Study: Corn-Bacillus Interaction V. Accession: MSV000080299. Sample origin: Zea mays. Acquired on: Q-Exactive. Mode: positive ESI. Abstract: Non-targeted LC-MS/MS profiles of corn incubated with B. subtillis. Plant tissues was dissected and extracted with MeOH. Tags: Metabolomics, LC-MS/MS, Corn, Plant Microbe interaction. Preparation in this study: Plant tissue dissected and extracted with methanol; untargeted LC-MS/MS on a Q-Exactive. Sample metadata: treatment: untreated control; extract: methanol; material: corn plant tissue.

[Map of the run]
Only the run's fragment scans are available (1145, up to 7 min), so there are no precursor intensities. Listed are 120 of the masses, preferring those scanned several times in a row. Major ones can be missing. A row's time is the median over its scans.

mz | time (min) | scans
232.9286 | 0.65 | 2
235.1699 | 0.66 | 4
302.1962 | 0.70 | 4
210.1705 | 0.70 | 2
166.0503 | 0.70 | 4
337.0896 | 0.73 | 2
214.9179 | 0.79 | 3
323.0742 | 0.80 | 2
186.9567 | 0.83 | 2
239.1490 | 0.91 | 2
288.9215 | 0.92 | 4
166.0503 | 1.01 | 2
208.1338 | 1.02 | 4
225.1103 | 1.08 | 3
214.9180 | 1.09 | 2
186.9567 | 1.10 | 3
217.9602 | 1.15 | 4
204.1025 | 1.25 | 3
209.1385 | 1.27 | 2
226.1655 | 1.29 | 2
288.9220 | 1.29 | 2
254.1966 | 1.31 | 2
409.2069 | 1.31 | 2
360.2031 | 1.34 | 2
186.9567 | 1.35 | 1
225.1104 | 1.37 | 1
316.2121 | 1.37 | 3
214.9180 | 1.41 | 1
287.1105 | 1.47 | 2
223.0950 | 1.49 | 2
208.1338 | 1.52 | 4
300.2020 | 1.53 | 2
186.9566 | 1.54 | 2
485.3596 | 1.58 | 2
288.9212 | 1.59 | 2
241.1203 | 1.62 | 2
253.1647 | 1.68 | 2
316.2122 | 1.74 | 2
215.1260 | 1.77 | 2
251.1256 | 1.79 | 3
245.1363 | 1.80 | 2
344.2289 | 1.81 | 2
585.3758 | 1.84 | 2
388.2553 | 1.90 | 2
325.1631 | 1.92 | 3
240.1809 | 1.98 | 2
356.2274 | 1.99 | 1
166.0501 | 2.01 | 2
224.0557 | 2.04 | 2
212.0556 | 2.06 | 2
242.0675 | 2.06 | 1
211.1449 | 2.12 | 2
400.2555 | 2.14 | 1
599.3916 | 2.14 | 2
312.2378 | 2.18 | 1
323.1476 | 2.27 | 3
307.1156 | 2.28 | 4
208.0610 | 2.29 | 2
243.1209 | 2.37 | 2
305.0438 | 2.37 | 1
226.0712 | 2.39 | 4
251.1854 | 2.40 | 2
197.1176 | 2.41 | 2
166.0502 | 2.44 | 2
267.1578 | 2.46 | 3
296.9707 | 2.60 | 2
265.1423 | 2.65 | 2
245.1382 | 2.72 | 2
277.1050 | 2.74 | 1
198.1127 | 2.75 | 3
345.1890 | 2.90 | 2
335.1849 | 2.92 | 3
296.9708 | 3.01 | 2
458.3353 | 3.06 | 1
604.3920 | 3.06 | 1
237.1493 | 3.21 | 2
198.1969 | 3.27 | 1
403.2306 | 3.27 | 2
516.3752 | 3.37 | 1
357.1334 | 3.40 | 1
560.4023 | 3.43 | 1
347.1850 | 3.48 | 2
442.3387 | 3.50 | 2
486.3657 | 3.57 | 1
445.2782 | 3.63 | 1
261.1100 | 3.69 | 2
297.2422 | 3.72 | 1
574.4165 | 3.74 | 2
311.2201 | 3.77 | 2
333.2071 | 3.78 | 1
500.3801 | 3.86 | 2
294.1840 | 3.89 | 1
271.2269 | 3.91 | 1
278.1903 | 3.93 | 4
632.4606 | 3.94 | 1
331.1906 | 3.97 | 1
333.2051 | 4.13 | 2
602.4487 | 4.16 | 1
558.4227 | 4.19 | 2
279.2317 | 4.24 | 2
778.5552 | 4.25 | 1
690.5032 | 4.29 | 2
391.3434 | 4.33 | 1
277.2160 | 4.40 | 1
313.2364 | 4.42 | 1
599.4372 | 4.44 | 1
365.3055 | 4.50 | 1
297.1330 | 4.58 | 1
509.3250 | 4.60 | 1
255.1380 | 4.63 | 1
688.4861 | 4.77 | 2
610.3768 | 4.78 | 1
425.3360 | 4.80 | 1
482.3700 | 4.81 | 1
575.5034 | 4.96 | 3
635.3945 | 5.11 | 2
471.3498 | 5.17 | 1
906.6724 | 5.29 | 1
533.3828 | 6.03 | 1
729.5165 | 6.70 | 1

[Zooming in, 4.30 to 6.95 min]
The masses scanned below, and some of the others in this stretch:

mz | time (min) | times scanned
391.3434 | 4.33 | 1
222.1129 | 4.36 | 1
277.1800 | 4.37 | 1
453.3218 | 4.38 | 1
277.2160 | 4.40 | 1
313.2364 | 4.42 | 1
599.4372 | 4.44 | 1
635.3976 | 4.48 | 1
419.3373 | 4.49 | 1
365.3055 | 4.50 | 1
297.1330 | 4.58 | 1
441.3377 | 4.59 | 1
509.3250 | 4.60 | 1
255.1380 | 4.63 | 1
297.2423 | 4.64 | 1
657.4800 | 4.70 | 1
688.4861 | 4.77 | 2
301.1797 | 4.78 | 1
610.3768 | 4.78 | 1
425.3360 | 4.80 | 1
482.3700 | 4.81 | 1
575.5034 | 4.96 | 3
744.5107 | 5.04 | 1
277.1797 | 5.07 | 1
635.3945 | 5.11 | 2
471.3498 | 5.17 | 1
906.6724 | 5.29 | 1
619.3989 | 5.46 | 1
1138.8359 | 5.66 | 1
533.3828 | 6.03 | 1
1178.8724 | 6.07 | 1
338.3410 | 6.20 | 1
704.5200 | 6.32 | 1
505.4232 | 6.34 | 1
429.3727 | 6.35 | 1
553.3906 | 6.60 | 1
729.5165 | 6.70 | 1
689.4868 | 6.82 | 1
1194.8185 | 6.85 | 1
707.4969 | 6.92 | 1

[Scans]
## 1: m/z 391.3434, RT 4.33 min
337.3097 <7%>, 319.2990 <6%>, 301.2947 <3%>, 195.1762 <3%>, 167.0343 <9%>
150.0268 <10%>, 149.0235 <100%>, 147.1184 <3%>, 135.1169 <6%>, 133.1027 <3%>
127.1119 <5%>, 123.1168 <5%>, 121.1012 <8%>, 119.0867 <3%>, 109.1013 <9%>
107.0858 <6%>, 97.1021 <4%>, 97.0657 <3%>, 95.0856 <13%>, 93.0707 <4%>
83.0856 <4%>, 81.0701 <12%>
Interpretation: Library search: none. No confident formula. Fragments with one fitting formula: 135.1169 C10H15+, 121.1012 C9H13+, 109.1013 C8H13+, 107.0858 C8H11+, 95.0856 C7H11+, 81.0701 C6H9+.

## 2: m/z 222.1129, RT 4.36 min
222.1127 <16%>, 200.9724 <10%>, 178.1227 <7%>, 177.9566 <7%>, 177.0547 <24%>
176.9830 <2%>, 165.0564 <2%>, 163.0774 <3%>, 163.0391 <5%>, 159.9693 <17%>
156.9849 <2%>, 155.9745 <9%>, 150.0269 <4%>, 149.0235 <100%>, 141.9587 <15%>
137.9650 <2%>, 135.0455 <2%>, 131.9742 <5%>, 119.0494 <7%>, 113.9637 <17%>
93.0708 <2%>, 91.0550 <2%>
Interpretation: Ion formula probably C12H16NO3+. This scan alone may not settle the call. Confidence 0.86.
Peak assignments: 119.0494: C8H7O+ loss of C4H9NO2; 149.0235: C8H5O3+ loss of C4H11N; 163.0391: C9H7O3+ loss of C3H9N; 177.0547: C10H9O3+ loss of C2H7N; 178.1227: C11H16NO+ loss of CO2; 222.1127: C12H16NO3+ precursor

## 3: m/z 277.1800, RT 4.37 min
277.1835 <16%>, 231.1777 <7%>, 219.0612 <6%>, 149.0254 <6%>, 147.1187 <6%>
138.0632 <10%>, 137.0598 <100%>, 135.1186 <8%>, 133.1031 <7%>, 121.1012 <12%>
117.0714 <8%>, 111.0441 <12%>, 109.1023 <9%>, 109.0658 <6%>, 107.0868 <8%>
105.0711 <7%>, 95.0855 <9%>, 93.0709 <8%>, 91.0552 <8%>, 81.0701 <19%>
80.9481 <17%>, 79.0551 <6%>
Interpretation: The ion is C17H25O3+. This scan alone may not settle the call. Confidence 0.96.
Peak assignments: 79.0551: C6H7+ loss of C11H18O3; 81.0701: C6H9+ loss of C11H16O3; 91.0552: C7H7+ loss of C10H18O3; 93.0709: C7H9+ loss of C10H16O3; 95.0855: C7H11+ loss of C10H14O3; 109.0658: C7H9O+ loss of C10H16O2; 111.0441: C6H7O2+ loss of C11H18O; 121.1012: C9H13+ loss of C8H12O3; 137.0598: C8H9O2+ loss of C9H16O
Candidates for C17H24O3 [M+H]+, with the chance of each: Onchidal, C=C1CCCC(C)(C)C1CC=C(C=O)C=COC(C)=O 0.11; (3-formyl-7,11-dimethyldodeca-1,3,6,10-tetraenyl) acetate, CC(=O)OC=CC(C=O)=CCC=C(C)CCC=C(C)C 0.05; CC(=O)OC=CC(C=O)=CCC1C(C)=CCCC1(C)C 0.04; something else 0.80

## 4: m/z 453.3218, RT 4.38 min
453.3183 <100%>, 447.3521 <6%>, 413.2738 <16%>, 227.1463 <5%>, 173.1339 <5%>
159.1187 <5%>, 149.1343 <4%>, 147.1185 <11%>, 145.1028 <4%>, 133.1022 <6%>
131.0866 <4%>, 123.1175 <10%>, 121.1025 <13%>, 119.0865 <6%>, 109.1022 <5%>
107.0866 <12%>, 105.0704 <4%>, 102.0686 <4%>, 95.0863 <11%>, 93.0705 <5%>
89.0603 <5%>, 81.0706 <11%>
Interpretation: Ion formula probably C26H45O6+. Confidence 0.59.
Peak assignments: 81.0706: C6H9+; 93.0705: C7H9+; 95.0863: C7H11+; 105.0704: C8H9+; 107.0866: C8H11+; 109.1022: C8H13+; 119.0865: C9H11+; 123.1175: C9H15+; 131.0866: C10H11+; 133.1022: C10H13+; 453.3183: C26H45O6+ precursor

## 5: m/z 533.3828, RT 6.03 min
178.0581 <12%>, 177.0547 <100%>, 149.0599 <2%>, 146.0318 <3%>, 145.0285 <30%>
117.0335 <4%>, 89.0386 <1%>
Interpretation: Likely COc1cc(C=CC(=O)OCCCCCCCCCCCCCCCCCCCCCC(=O)O)ccc1O or a close isomer (C32H52O6, [M+H]+). Confidence 0.71.
Peak assignments: 145.0285: C9H5O2+; 177.0547: C10H9O3+

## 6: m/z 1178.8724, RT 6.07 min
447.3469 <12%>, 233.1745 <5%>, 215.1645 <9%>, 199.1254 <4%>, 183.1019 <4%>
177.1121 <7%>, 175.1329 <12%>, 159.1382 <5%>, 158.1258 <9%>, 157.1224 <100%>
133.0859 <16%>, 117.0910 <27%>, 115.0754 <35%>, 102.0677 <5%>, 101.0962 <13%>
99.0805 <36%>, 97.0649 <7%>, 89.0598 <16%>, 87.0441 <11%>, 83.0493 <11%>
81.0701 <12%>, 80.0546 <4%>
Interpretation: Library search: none. No confident formula. Fragments with one fitting formula: 89.0598 C4H9O2+, 87.0441 C4H7O2+, 81.0701 C6H9+. Often a marker: 89.0598 (polyethylene glycol unit); isomers are possible.

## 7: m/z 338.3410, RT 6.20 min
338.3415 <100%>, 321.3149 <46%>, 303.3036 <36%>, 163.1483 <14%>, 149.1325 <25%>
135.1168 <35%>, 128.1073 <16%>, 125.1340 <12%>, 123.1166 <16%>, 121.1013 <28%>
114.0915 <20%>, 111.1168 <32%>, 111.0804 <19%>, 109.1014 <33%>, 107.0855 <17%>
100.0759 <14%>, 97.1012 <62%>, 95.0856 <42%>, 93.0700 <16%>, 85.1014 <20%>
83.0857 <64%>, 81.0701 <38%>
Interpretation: Ion C22H44NO+, likely [M+H]+ of C22H43NO; structure open. Confidence 0.97.
Peak assignments: 81.0701: C6H9+; 83.0857: C6H11+; 85.1014: C6H13+; 93.0700: C7H9+; 95.0856: C7H11+; 97.1012: C7H13+; 100.0759: C5H10NO+; 107.0855: C8H11+; 109.1014: C8H13+; 111.0804: C7H11O+; 111.1168: C8H15+; 114.0915: C6H12NO+; 121.1013: C9H13+; 123.1166: C9H15+; 128.1073: C7H14NO+; 135.1168: C10H15+; 149.1325: C11H17+; 163.1483: C12H19+; 303.3036: C22H39+ loss of H2O + NH3; 321.3149: C22H41O+ loss of NH3; 338.3415: C22H44NO+ precursor

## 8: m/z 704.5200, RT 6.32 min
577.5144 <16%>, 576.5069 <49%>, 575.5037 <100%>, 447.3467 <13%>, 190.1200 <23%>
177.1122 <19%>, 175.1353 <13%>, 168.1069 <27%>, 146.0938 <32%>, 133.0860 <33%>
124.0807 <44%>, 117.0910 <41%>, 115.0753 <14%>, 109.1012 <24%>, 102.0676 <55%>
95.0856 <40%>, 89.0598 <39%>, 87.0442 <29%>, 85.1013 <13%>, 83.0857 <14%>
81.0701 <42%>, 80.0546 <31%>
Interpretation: Ion C38H75NO8P+, likely [M+NH4]+ of C38H71O8P; structure open. Confidence 0.71.
Peak assignments: 81.0701: C6H9+; 83.0857: C6H11+; 85.1013: C6H13+; 87.0442: C4H7O2+; 95.0856: C7H11+; 109.1012: C8H13+; 115.0753: C6H11O2+; 117.0910: C6H13O2+; 175.1353: C12H17N+•; 575.5037: C37H67O4+

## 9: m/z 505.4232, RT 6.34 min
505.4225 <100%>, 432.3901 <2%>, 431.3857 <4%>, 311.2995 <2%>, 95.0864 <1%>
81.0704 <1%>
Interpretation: Ion C30H58NaO4+, likely [M+Na]+ of C30H58O4; structure open. Another ion of the same compound would help confirm this. Confidence 0.89.
Peak assignments: 81.0704: C6H9+; 95.0864: C7H11+; 505.4225: C30H58NaO4+ precursor

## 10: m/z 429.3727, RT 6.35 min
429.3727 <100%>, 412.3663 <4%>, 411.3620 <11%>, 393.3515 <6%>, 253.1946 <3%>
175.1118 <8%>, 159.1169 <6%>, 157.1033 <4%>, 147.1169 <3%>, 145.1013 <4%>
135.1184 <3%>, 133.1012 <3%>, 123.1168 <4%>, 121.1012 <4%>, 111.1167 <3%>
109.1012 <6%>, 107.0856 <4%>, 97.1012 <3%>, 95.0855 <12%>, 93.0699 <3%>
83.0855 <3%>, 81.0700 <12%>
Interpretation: Level 3: related to the [M+H]+ ion of 7-Oxocholesterol, CC(C)CCCC(C)C1CCC2C3C(=O)C=C4CC(O)CCC4(C)C3CCC12C, with +C2H4 (+28.0313 Da). Formula C29H48O2, [M+H]+. The link is tentative.
Peak assignments: 81.0700: C6H9+; 83.0855: C6H11+; 93.0699: C7H9+; 95.0855: C7H11+; 97.1012: C7H13+; 107.0856: C8H11+; 109.1012: C8H13+; 111.1167: C8H15+; 121.1012: C9H13+; 123.1168: C9H15+; 133.1012: C10H13+; 145.1013: C11H13+; 147.1169: C11H15+; 159.1169: C12H15+; 175.1118: C12H15O+; 393.3515: C29H45+ loss of 2 H2O; 411.3620: C29H47O+ loss of H2O; 429.3727: C29H49O2+ precursor

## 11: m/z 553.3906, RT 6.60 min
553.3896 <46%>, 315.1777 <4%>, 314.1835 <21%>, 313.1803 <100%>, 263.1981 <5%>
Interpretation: Ion C30H58NaO5S+, likely [M+Na]+ of C30H58O5S; structure open. Confidence 0.71.
Peak assignments: 263.1981: C15H28NaO2+; 313.1803: C15H30NaO3S+; 553.3896: C30H58NaO5S+ precursor
Candidates for C30H58O5S [M+Na]+, with the chance of each: Didodecyl 3,3'-sulphinylbispropionate, CCCCCCCCCCCCOC(=O)CC[S+]([O-])CCC(=O)OCCCCCCCCCCCC 0.37; something else 0.63

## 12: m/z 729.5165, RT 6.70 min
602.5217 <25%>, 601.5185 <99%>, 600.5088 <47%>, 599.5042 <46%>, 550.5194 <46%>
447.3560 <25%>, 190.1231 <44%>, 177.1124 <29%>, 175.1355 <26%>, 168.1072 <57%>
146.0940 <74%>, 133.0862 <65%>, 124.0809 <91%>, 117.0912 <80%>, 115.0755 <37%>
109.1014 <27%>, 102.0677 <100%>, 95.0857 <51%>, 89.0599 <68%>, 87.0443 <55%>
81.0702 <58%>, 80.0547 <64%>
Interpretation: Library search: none. No confident formula. Fragments with one fitting formula: 109.1014 C8H13+, 95.0857 C7H11+, 89.0599 C4H9O2+, 87.0443 C4H7O2+, 81.0702 C6H9+. Often a marker: 89.0599 (polyethylene glycol unit); isomers are possible.

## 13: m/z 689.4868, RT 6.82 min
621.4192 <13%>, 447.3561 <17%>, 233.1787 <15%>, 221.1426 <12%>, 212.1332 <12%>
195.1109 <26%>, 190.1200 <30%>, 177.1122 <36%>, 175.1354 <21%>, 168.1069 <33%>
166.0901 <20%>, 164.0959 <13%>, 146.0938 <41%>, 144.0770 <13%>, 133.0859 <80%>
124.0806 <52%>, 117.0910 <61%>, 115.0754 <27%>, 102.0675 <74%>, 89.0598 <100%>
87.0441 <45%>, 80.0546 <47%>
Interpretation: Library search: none. No confident formula. Fragments with one fitting formula: 89.0598 C4H9O2+, 87.0441 C4H7O2+. Often a marker: 89.0598 (polyethylene glycol unit); isomers are possible.

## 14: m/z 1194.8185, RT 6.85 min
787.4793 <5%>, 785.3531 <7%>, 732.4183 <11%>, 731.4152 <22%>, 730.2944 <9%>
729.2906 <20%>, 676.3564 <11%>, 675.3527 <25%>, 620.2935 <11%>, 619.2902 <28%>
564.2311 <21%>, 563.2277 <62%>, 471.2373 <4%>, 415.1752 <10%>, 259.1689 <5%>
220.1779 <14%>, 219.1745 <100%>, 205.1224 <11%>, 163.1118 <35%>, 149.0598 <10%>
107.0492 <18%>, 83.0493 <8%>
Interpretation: [M+NH4]+ of C73H108O12, probably Antioxidant 1010, CC(C)(C)c1cc(CCC(=O)OCC(COC(=O)CCc2cc(C(C)(C)C)c(O)c(C(C)(C)C)c2)(COC(=O)CCc2cc(C(C)(C)C)c(O)c(C(C)(C)C)c2)COC(=O)CCc2cc(C(C)(C)C)c(O)c(C(C)(C)C)c2)cc(C(C)(C)C)c1O. Confidence 0.84.
Peak assignments: 83.0493: C5H7O+; 107.0492: C7H7O+ hydroxybenzyl; 149.0598: C9H9O2+; 163.1118: C11H15O+; 205.1224: C13H17O2+; 219.1745: C15H23O+ (piece *Cc1cc(C(C)(C)C)c(O)c(C(C)(C)C)c1); 259.1689: C17H23O2+; 415.1752: C23H27O7+; 471.2373: C27H35O7+; 675.3527: C40H51O9+; 729.2906: C41H45O12+; 731.4152: C44H59O9+; 785.3531: C45H53O12+; 787.4793: C48H67O9+
Candidates for C73H108O12 [M+NH4]+, with the chance of each: Antioxidant 1010, CC(C)(C)c1cc(CCC(=O)OCC(COC(=O)CCc2cc(C(C)(C)C)c(O)c(C(C)(C)C)c2)(COC(=O)CCc2cc(C(C)(C)C)c(O)c(C(C)(C)C)c2)COC(=O)CCc2cc(C(C)(C)C)c(O)c(C(C)(C)C)c2)cc(C(C)(C)C)c1O 0.84; something else 0.16

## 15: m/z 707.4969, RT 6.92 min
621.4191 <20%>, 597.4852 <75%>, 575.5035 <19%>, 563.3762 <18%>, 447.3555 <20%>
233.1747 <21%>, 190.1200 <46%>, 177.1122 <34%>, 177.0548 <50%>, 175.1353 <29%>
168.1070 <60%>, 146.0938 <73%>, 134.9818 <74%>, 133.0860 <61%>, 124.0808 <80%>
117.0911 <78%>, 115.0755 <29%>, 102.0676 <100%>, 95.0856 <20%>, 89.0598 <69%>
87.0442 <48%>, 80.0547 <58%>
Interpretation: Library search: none. No confident formula. Fragments with one fitting formula: 95.0856 C7H11+, 89.0598 C4H9O2+, 87.0442 C4H7O2+. Often a marker: 89.0598 (polyethylene glycol unit); isomers are possible.

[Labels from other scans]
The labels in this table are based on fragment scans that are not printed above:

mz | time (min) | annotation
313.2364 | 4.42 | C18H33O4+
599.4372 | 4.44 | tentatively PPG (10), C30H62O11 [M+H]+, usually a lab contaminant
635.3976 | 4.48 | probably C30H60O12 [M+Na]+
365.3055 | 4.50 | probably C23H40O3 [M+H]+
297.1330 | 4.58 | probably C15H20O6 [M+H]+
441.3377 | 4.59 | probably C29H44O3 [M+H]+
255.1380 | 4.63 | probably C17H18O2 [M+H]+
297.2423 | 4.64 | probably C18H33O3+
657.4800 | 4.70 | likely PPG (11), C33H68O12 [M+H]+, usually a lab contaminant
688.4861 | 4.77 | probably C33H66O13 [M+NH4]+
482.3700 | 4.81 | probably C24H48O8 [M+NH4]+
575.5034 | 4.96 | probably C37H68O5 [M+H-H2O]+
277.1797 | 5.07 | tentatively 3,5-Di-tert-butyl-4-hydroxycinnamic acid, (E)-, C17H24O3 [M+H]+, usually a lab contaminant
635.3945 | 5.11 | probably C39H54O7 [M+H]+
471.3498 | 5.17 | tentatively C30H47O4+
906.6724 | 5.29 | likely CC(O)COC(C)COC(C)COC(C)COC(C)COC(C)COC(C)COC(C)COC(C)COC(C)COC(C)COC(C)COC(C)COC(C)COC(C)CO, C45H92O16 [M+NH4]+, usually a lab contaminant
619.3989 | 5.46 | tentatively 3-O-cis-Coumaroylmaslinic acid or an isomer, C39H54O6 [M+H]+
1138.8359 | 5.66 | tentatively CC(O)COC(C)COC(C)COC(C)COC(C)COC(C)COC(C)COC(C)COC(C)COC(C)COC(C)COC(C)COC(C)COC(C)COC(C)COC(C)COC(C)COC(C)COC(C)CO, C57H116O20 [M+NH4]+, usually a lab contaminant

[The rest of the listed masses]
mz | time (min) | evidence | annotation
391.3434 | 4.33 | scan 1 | not assigned
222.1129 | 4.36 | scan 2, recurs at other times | tentatively C12H16NO3+ (perhaps background, or a peak's tail)
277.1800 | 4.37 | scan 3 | probably C17H25O3+
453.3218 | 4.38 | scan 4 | tentatively C26H45O6+
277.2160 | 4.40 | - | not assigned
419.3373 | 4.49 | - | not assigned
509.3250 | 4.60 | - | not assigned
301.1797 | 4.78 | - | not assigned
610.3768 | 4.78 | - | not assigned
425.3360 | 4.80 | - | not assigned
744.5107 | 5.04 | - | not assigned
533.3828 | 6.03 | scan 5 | likely COc1cc(C=CC(=O)OCCCCCCCCCCCCCCCCCCCCCC(=O)O)ccc1O or an isomer, C32H52O6 [M+H]+
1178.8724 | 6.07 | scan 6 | not assigned
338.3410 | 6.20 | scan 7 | probably C22H43NO [M+H]+
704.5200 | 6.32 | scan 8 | probably C38H71O8P [M+NH4]+
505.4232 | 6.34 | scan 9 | probably C30H58O4 [M+Na]+
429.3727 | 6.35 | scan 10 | probably C29H48O2 [M+H]+
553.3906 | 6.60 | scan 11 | probably C30H58O5S [M+Na]+
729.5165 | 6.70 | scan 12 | not assigned
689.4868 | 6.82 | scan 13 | not assigned
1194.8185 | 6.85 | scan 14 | likely Antioxidant 1010, C73H108O12 [M+NH4]+, usually a lab contaminant
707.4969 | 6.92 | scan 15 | not assigned